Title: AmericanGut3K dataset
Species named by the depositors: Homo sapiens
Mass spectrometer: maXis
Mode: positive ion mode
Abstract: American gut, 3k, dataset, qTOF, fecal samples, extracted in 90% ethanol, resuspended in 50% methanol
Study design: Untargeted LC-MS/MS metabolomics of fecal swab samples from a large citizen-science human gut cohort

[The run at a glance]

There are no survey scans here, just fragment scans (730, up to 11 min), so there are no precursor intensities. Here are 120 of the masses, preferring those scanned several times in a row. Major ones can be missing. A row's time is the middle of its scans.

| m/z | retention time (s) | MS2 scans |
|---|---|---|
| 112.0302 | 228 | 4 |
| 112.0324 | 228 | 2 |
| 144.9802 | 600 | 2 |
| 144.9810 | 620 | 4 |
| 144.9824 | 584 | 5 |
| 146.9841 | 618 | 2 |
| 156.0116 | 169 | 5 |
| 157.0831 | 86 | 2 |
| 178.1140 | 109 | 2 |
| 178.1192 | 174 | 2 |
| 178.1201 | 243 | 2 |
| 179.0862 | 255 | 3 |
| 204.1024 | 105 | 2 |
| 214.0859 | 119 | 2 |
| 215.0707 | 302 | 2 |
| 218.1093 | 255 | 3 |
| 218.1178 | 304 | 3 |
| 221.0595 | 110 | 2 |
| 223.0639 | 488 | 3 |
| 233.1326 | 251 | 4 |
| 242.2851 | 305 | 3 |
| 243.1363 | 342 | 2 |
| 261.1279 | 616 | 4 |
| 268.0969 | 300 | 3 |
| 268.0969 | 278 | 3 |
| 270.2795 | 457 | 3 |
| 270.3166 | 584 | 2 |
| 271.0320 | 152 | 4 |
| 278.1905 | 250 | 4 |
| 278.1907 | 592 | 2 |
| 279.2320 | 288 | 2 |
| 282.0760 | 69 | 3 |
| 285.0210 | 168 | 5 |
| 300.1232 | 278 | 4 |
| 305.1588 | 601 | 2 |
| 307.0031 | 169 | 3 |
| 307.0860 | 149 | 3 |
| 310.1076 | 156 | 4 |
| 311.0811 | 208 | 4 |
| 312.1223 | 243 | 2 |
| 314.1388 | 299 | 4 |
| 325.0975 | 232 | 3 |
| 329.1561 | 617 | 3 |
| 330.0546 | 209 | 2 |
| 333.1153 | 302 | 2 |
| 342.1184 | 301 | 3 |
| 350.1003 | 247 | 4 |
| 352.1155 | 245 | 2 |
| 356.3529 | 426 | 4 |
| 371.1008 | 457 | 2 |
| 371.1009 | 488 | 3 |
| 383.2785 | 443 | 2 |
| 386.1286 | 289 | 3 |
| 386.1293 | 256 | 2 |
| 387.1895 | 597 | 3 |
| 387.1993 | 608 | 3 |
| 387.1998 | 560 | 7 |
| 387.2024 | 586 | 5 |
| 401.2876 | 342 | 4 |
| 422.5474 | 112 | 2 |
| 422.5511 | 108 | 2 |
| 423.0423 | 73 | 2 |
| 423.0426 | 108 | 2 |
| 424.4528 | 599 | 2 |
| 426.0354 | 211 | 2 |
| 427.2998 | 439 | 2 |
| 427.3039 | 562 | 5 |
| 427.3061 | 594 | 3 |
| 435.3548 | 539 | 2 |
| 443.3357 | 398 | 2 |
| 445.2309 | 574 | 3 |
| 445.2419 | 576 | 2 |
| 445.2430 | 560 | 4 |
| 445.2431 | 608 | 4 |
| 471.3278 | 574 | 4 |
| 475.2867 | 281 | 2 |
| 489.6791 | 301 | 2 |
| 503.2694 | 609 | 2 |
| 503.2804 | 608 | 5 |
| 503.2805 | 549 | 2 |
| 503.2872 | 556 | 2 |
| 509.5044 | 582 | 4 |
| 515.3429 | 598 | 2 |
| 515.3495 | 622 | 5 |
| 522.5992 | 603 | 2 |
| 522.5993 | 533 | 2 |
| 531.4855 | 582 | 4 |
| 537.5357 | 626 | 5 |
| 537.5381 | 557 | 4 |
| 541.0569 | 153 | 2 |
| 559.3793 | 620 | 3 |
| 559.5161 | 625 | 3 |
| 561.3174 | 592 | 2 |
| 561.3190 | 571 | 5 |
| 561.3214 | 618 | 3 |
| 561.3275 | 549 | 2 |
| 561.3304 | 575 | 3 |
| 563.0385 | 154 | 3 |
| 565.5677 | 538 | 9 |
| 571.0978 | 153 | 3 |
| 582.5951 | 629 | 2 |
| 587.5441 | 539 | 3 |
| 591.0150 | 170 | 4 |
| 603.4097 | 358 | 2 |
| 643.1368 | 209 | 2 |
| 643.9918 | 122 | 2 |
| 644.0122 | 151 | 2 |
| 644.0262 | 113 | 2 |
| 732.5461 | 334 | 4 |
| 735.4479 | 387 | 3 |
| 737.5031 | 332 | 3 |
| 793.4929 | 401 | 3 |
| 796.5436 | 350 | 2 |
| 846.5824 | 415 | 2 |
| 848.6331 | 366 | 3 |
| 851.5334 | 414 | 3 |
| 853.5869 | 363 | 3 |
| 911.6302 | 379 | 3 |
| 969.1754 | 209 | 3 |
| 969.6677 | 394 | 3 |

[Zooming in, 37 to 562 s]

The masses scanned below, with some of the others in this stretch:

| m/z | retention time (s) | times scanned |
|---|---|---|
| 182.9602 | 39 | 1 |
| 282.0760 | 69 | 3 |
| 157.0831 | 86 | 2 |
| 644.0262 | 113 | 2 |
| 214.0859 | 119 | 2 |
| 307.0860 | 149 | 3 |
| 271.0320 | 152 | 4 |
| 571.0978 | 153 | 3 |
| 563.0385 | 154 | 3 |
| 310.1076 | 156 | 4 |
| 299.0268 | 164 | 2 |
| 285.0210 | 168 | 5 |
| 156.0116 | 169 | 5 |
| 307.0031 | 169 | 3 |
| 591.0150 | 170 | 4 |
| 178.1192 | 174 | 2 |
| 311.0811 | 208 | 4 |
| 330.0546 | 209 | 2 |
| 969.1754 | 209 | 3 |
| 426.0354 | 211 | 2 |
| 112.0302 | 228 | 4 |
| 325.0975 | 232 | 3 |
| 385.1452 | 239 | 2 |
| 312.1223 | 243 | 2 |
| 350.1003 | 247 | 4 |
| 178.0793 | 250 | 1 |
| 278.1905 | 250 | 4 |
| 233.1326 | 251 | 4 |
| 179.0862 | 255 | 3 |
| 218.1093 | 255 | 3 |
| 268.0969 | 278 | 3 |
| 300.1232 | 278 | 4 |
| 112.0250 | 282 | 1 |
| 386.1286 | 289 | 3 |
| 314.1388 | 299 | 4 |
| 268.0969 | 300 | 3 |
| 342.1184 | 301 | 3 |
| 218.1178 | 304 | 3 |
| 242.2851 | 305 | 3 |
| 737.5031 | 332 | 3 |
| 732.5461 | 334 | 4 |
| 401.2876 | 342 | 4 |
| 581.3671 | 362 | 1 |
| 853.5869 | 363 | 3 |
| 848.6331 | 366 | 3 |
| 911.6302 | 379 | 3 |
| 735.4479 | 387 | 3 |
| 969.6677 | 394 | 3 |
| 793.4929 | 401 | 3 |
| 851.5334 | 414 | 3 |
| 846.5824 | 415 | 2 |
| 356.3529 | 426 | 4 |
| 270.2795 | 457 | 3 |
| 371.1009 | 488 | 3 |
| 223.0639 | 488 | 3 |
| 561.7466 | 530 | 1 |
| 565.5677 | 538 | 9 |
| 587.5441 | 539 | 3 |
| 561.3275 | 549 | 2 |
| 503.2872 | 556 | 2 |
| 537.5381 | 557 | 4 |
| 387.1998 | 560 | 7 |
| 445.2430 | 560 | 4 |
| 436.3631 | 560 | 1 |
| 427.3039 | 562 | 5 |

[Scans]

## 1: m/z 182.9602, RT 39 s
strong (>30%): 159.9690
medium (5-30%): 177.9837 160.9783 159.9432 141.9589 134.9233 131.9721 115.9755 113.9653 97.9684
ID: Reads as inorganic or metal-containing ion.

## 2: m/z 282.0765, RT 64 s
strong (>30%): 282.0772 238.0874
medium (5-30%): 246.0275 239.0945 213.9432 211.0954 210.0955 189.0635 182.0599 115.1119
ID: The ion is C16H12NO4+. This scan alone may not settle the call.

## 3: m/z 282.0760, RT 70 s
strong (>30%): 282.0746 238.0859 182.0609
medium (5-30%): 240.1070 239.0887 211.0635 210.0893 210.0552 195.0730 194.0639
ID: Best ion formula, uncertain: C16H12NO4+. This scan alone may not settle the call.
Assigned peaks:
  282.0746: precursor
  238.0859: C15H12NO2+ (loss of CO2)
  210.0552: C13H8NO2+ (loss of C3H4O2)

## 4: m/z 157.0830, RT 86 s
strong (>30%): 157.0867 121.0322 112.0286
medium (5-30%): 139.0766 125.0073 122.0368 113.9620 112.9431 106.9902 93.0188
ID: Best ion formula, uncertain: C6H14NaO3+. The call may need more than this one scan. Much of the strong signal is not assigned to this ion.

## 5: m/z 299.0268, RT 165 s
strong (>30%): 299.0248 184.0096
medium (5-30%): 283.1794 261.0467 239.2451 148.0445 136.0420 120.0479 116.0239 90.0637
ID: C10H11N4O3S2+; most likely C10H10N4O3S2 as [M+H]+. No structure assigned.

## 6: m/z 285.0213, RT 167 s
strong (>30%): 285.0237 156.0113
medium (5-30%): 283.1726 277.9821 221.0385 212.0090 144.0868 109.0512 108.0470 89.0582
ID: Tentatively Sulfachloropyridazine, Nc1ccc(S(=O)(=O)Nc2ccc(Cl)nn2)cc1 (C10H9ClN4O2S, [M+H]+). Likely class: Benzene and substituted derivatives.
Assigned peaks:
  221.0385: C10H9N2O2S+ (loss of HClN2)
  212.0090: C7H5ClN4O2+•
  156.0113: C6H6NO2S+
Chance of each structure for C10H9ClN4O2S [M+H]+:
  Sulfachloropyridazine, Nc1ccc(S(=O)(=O)Nc2ccc(Cl)nn2)cc1, p=0.58
  Sulfaclozine, Nc1ccc(S(=O)(=O)Nc2cncc(Cl)n2)cc1, p=0.35
  other, p=0.07

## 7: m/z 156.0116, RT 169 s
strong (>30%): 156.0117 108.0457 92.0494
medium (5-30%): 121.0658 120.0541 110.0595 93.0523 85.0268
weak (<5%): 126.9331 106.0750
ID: Best ion formula, uncertain: C6H6NO2S+. This scan alone may not settle the call.

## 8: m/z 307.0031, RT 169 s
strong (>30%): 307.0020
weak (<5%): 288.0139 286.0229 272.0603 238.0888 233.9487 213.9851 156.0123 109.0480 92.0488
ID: Elutes with scan 6, and together they fit one molecule, C10H9ClN4O2S, as [M+H]+ there and [M+Na]+ here. The ion is then C10H9ClN4NaO2S+.

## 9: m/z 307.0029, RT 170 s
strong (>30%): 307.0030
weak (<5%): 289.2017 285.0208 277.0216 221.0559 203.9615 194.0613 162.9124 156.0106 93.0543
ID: Elutes with scan 6, and together they fit one molecule, C10H9ClN4O2S, as [M+H]+ there and [M+Na]+ here. So this ion is probably C10H9ClN4NaO2S+.

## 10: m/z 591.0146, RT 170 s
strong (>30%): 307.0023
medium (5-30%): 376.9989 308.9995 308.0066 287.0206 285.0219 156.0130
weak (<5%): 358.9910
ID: Comes out with scan 6, and the two masses fit one molecule, C10H9ClN4O2S, as [M+H]+ there and [2M+Na]+ here. The ion is then C20H18Cl2N8NaO4S2+.

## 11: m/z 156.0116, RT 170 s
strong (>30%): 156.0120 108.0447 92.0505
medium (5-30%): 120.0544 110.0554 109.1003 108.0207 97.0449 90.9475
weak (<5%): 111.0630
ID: Tentatively Sulfanilic acid, Nc1ccc(S(=O)(=O)O)cc1 (C6H7NO3S, [M+H-H2O]+). This scan alone may not settle the call.
Assigned peaks:
  156.0120: precursor
  108.0447: C6H6NO+ (loss of OS)
Chance of each structure for C6H7NO3S [M+H-H2O]+:
  Sulfanilic acid, Nc1ccc(S(=O)(=O)O)cc1, p=0.70
  Aniline-2-sulfonic acid, Nc1ccccc1S(=O)(=O)O, p=0.03
  other, p=0.27

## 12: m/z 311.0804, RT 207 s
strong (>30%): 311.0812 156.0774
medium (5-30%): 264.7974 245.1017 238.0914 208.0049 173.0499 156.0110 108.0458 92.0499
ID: Tentatively Sulfadimethoxine, COc1cc(NS(=O)(=O)c2ccc(N)cc2)nc(OC)n1 (C12H14N4O4S, [M+H]+). Likely class: Benzene and substituted derivatives.
Assigned peaks:
  311.0812: precursor
  245.1017: C12H13N4O2+ (loss of H2O2S)
  208.0049: C9H6NO3S+
  156.0110: C6H6NO2S+
  92.0499: C6H6N+
Chance of each structure for C12H14N4O4S [M+H]+:
  Sulfadimethoxine, COc1cc(NS(=O)(=O)c2ccc(N)cc2)nc(OC)n1, p=0.58
  Sulfadoxine, COc1ncnc(NS(=O)(=O)c2ccc(N)cc2)c1OC, p=0.26
  sulphamoprine, COc1cc(OC)nc(NS(=O)(=O)c2ccc(N)cc2)n1, p=0.05
  other, p=0.11

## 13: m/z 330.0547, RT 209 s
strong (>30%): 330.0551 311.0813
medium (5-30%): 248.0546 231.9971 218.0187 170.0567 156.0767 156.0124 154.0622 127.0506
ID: Formula: undetermined. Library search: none.

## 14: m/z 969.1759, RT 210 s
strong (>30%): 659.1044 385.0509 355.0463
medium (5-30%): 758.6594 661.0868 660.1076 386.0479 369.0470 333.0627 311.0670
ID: Best ion formula, uncertain: C40H41O28+.
Assigned peaks:
  661.0868: C25H25O21+
  659.1044: C26H27O20+
  386.0479: C15H14O12+•
  355.0463: C18H11O8+

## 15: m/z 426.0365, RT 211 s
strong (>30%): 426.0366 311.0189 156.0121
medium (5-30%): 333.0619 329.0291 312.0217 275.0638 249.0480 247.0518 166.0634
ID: C15H16N5O4S3+; most likely C15H15N5O4S3 as [M+H]+. No structure assigned. This scan alone may not settle the call.
Assigned peaks:
  426.0366: precursor
  329.0291: C15H11N3O2S2+•
  156.0121: C6H6NO2S+
Chance of each structure for C15H15N5O4S3 [M+H]+:
  Cc1nnc(NS(=O)(=O)c2ccc(NS(=O)(=O)c3ccc(N)cc3)cc2)s1 (in silico), p=0.16
  other, p=0.84

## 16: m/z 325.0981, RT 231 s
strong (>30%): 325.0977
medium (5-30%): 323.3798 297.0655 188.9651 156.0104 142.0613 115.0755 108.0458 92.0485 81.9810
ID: C13H17N4O4S+; most likely C13H16N4O4S as [M+H]+. No structure assigned. Likely class: Benzene and substituted derivatives. This scan alone may not settle the call.
Assigned peaks:
  325.0977: precursor
  297.0655: C11H13N4O4S+ (loss of C2H4)
  156.0104: C6H6NO2S+
  142.0613: C5H8N3O2+
  115.0755: C6H11O2+
  92.0485: C6H6N+
Chance of each structure for C13H16N4O4S [M+H]+:
  CCOCn1ccc(NS(=O)(=O)c2ccc(N)cc2)nc1=O, p=0.13
  CCOc1ncnc(NS(=O)(=O)c2ccc(N)cc2)c1OC, p=0.03
  other, p=0.84

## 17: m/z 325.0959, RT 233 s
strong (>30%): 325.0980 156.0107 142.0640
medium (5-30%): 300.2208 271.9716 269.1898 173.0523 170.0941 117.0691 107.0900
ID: Best ion formula, uncertain: C13H17N4O4S+.

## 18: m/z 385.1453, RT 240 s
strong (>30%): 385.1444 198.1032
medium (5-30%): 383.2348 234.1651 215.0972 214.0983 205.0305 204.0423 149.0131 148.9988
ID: C18H21N6O2S+; most likely C18H20N6O2S as [M+H]+. No structure assigned. This scan alone may not settle the call.
Assigned peaks:
  385.1444: precursor
  205.0305: C11H9O2S+
Chance of each structure for C18H20N6O2S [M+H]+:
  Cc1cc(C)nc(Nc2ccc(S(=O)(=O)Nc3nc(C)cc(C)n3)cc2)n1 (in silico), p=0.14
  other, p=0.86

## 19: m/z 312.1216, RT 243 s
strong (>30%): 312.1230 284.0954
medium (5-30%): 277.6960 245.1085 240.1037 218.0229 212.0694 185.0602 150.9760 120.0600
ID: Best ion formula, uncertain: C18H18NO4+. This scan alone may not settle the call.

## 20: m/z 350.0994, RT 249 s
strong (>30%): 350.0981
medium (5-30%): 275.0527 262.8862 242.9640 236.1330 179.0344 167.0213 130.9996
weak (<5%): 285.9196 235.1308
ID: Best ion formula, uncertain: C18H17NNaO5+. This scan alone may not settle the call.

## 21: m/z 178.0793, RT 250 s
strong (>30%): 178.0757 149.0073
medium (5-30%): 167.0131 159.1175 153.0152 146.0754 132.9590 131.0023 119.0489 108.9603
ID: Formula: undetermined. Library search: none.

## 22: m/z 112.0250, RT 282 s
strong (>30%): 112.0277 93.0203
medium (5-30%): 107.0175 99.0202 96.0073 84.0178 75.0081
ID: Low-mass fragments fit 96.0073 C4H2NO2+. Formula: undetermined. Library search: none.

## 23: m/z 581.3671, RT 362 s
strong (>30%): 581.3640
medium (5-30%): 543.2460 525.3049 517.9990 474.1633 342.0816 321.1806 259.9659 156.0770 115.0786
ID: Best ion formula, uncertain: C30H54NaO9+. Another ion of the same compound would help confirm this.

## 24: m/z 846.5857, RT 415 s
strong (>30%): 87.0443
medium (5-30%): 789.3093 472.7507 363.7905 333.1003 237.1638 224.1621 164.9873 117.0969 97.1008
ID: Best ion formula, uncertain: C42H85O16+. What was isolated is the M+1 isotope of that ion.

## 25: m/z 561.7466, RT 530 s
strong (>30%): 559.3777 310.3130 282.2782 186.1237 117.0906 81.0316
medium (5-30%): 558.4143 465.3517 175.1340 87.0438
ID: Low-mass fragments fit 87.0438 C4H7O2+. Formula: undetermined. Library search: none.

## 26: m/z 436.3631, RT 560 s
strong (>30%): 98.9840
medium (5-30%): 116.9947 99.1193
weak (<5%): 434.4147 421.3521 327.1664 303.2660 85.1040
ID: C24H52O4P+; most likely C24H51O4P as [M+H]+. No structure assigned. Likely class: Organic phosphoric acids and derivatives. What was isolated is the M+1 isotope of that ion.

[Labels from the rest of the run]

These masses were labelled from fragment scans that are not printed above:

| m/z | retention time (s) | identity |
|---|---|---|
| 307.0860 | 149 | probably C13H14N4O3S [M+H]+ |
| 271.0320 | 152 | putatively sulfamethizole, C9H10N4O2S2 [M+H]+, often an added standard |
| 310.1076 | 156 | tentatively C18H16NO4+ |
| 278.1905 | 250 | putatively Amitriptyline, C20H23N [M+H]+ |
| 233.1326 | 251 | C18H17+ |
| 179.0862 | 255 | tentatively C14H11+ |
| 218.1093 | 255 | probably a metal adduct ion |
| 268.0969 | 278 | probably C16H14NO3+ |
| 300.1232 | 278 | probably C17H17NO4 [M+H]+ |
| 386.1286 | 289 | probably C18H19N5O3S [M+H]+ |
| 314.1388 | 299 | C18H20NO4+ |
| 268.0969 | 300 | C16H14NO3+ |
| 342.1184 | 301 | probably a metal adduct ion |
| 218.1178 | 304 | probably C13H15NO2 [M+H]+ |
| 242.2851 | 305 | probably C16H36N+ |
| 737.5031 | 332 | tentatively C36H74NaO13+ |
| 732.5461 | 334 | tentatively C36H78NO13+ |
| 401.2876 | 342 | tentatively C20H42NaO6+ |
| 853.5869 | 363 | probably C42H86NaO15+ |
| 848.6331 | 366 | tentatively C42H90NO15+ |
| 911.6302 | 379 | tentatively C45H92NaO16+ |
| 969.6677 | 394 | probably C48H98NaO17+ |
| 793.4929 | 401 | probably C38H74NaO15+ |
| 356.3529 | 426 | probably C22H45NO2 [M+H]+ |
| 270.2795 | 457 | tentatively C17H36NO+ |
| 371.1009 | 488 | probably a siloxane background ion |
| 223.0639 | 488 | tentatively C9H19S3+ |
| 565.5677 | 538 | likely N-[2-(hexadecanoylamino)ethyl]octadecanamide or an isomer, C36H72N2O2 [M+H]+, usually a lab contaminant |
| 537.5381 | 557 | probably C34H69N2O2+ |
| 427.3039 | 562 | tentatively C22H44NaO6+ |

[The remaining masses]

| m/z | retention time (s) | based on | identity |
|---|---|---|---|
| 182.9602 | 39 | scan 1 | probably an inorganic or metal-containing ion |
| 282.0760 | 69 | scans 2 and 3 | probably C16H12NO4+ |
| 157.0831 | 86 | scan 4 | tentatively C6H14NaO3+ (the spectrum may be mixed) |
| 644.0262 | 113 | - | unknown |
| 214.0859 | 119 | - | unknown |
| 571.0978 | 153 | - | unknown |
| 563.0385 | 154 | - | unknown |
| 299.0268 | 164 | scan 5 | probably C10H10N4O3S2 [M+H]+ |
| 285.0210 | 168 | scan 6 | tentatively Sulfachloropyridazine, C10H9ClN4O2S [M+H]+, often an added standard |
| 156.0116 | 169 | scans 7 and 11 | tentatively Sulfanilic acid, C6H7NO3S [M+H-H2O]+, usually a lab contaminant |
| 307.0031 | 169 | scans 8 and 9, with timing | probably [M+Na]+ of the molecule that gives 285.0210 (tentatively Sulfachloropyridazine), often an added standard |
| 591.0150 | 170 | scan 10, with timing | probably [2M+Na]+ of the molecule that gives 285.0210 (tentatively Sulfachloropyridazine), often an added standard |
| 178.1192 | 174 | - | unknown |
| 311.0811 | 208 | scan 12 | tentatively Sulfadimethoxine, C12H14N4O4S [M+H]+, often an added standard |
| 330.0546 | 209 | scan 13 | unknown |
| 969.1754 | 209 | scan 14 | tentatively C40H41O28+ |
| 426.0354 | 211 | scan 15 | probably C15H15N5O4S3 [M+H]+ |
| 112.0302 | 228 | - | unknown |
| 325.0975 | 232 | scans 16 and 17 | probably C13H16N4O4S [M+H]+ |
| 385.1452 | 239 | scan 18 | probably C18H20N6O2S [M+H]+ |
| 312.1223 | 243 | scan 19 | tentatively C18H18NO4+ |
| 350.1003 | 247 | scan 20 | tentatively C18H17NNaO5+ |
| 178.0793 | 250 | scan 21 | unknown |
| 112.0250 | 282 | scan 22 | unknown |
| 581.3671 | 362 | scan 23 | tentatively C30H54NaO9+ |
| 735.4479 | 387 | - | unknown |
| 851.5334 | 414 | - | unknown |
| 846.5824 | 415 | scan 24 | perhaps an isotope peak of C42H85O16+ |
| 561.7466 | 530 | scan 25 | unknown |
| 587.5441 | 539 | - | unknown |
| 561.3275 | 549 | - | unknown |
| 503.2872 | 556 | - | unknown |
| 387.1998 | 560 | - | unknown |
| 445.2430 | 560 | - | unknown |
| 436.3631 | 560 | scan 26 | perhaps an isotope peak of C24H52O4P+ |

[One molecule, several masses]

- At 168 s, 3 masses probably come from one molecule, tentatively Sulfachloropyridazine (C10H9ClN4O2S), often an added standard: 285.0210 [M+H]+, 307.0031 [M+Na]+ and 591.0150 [2M+Na]+.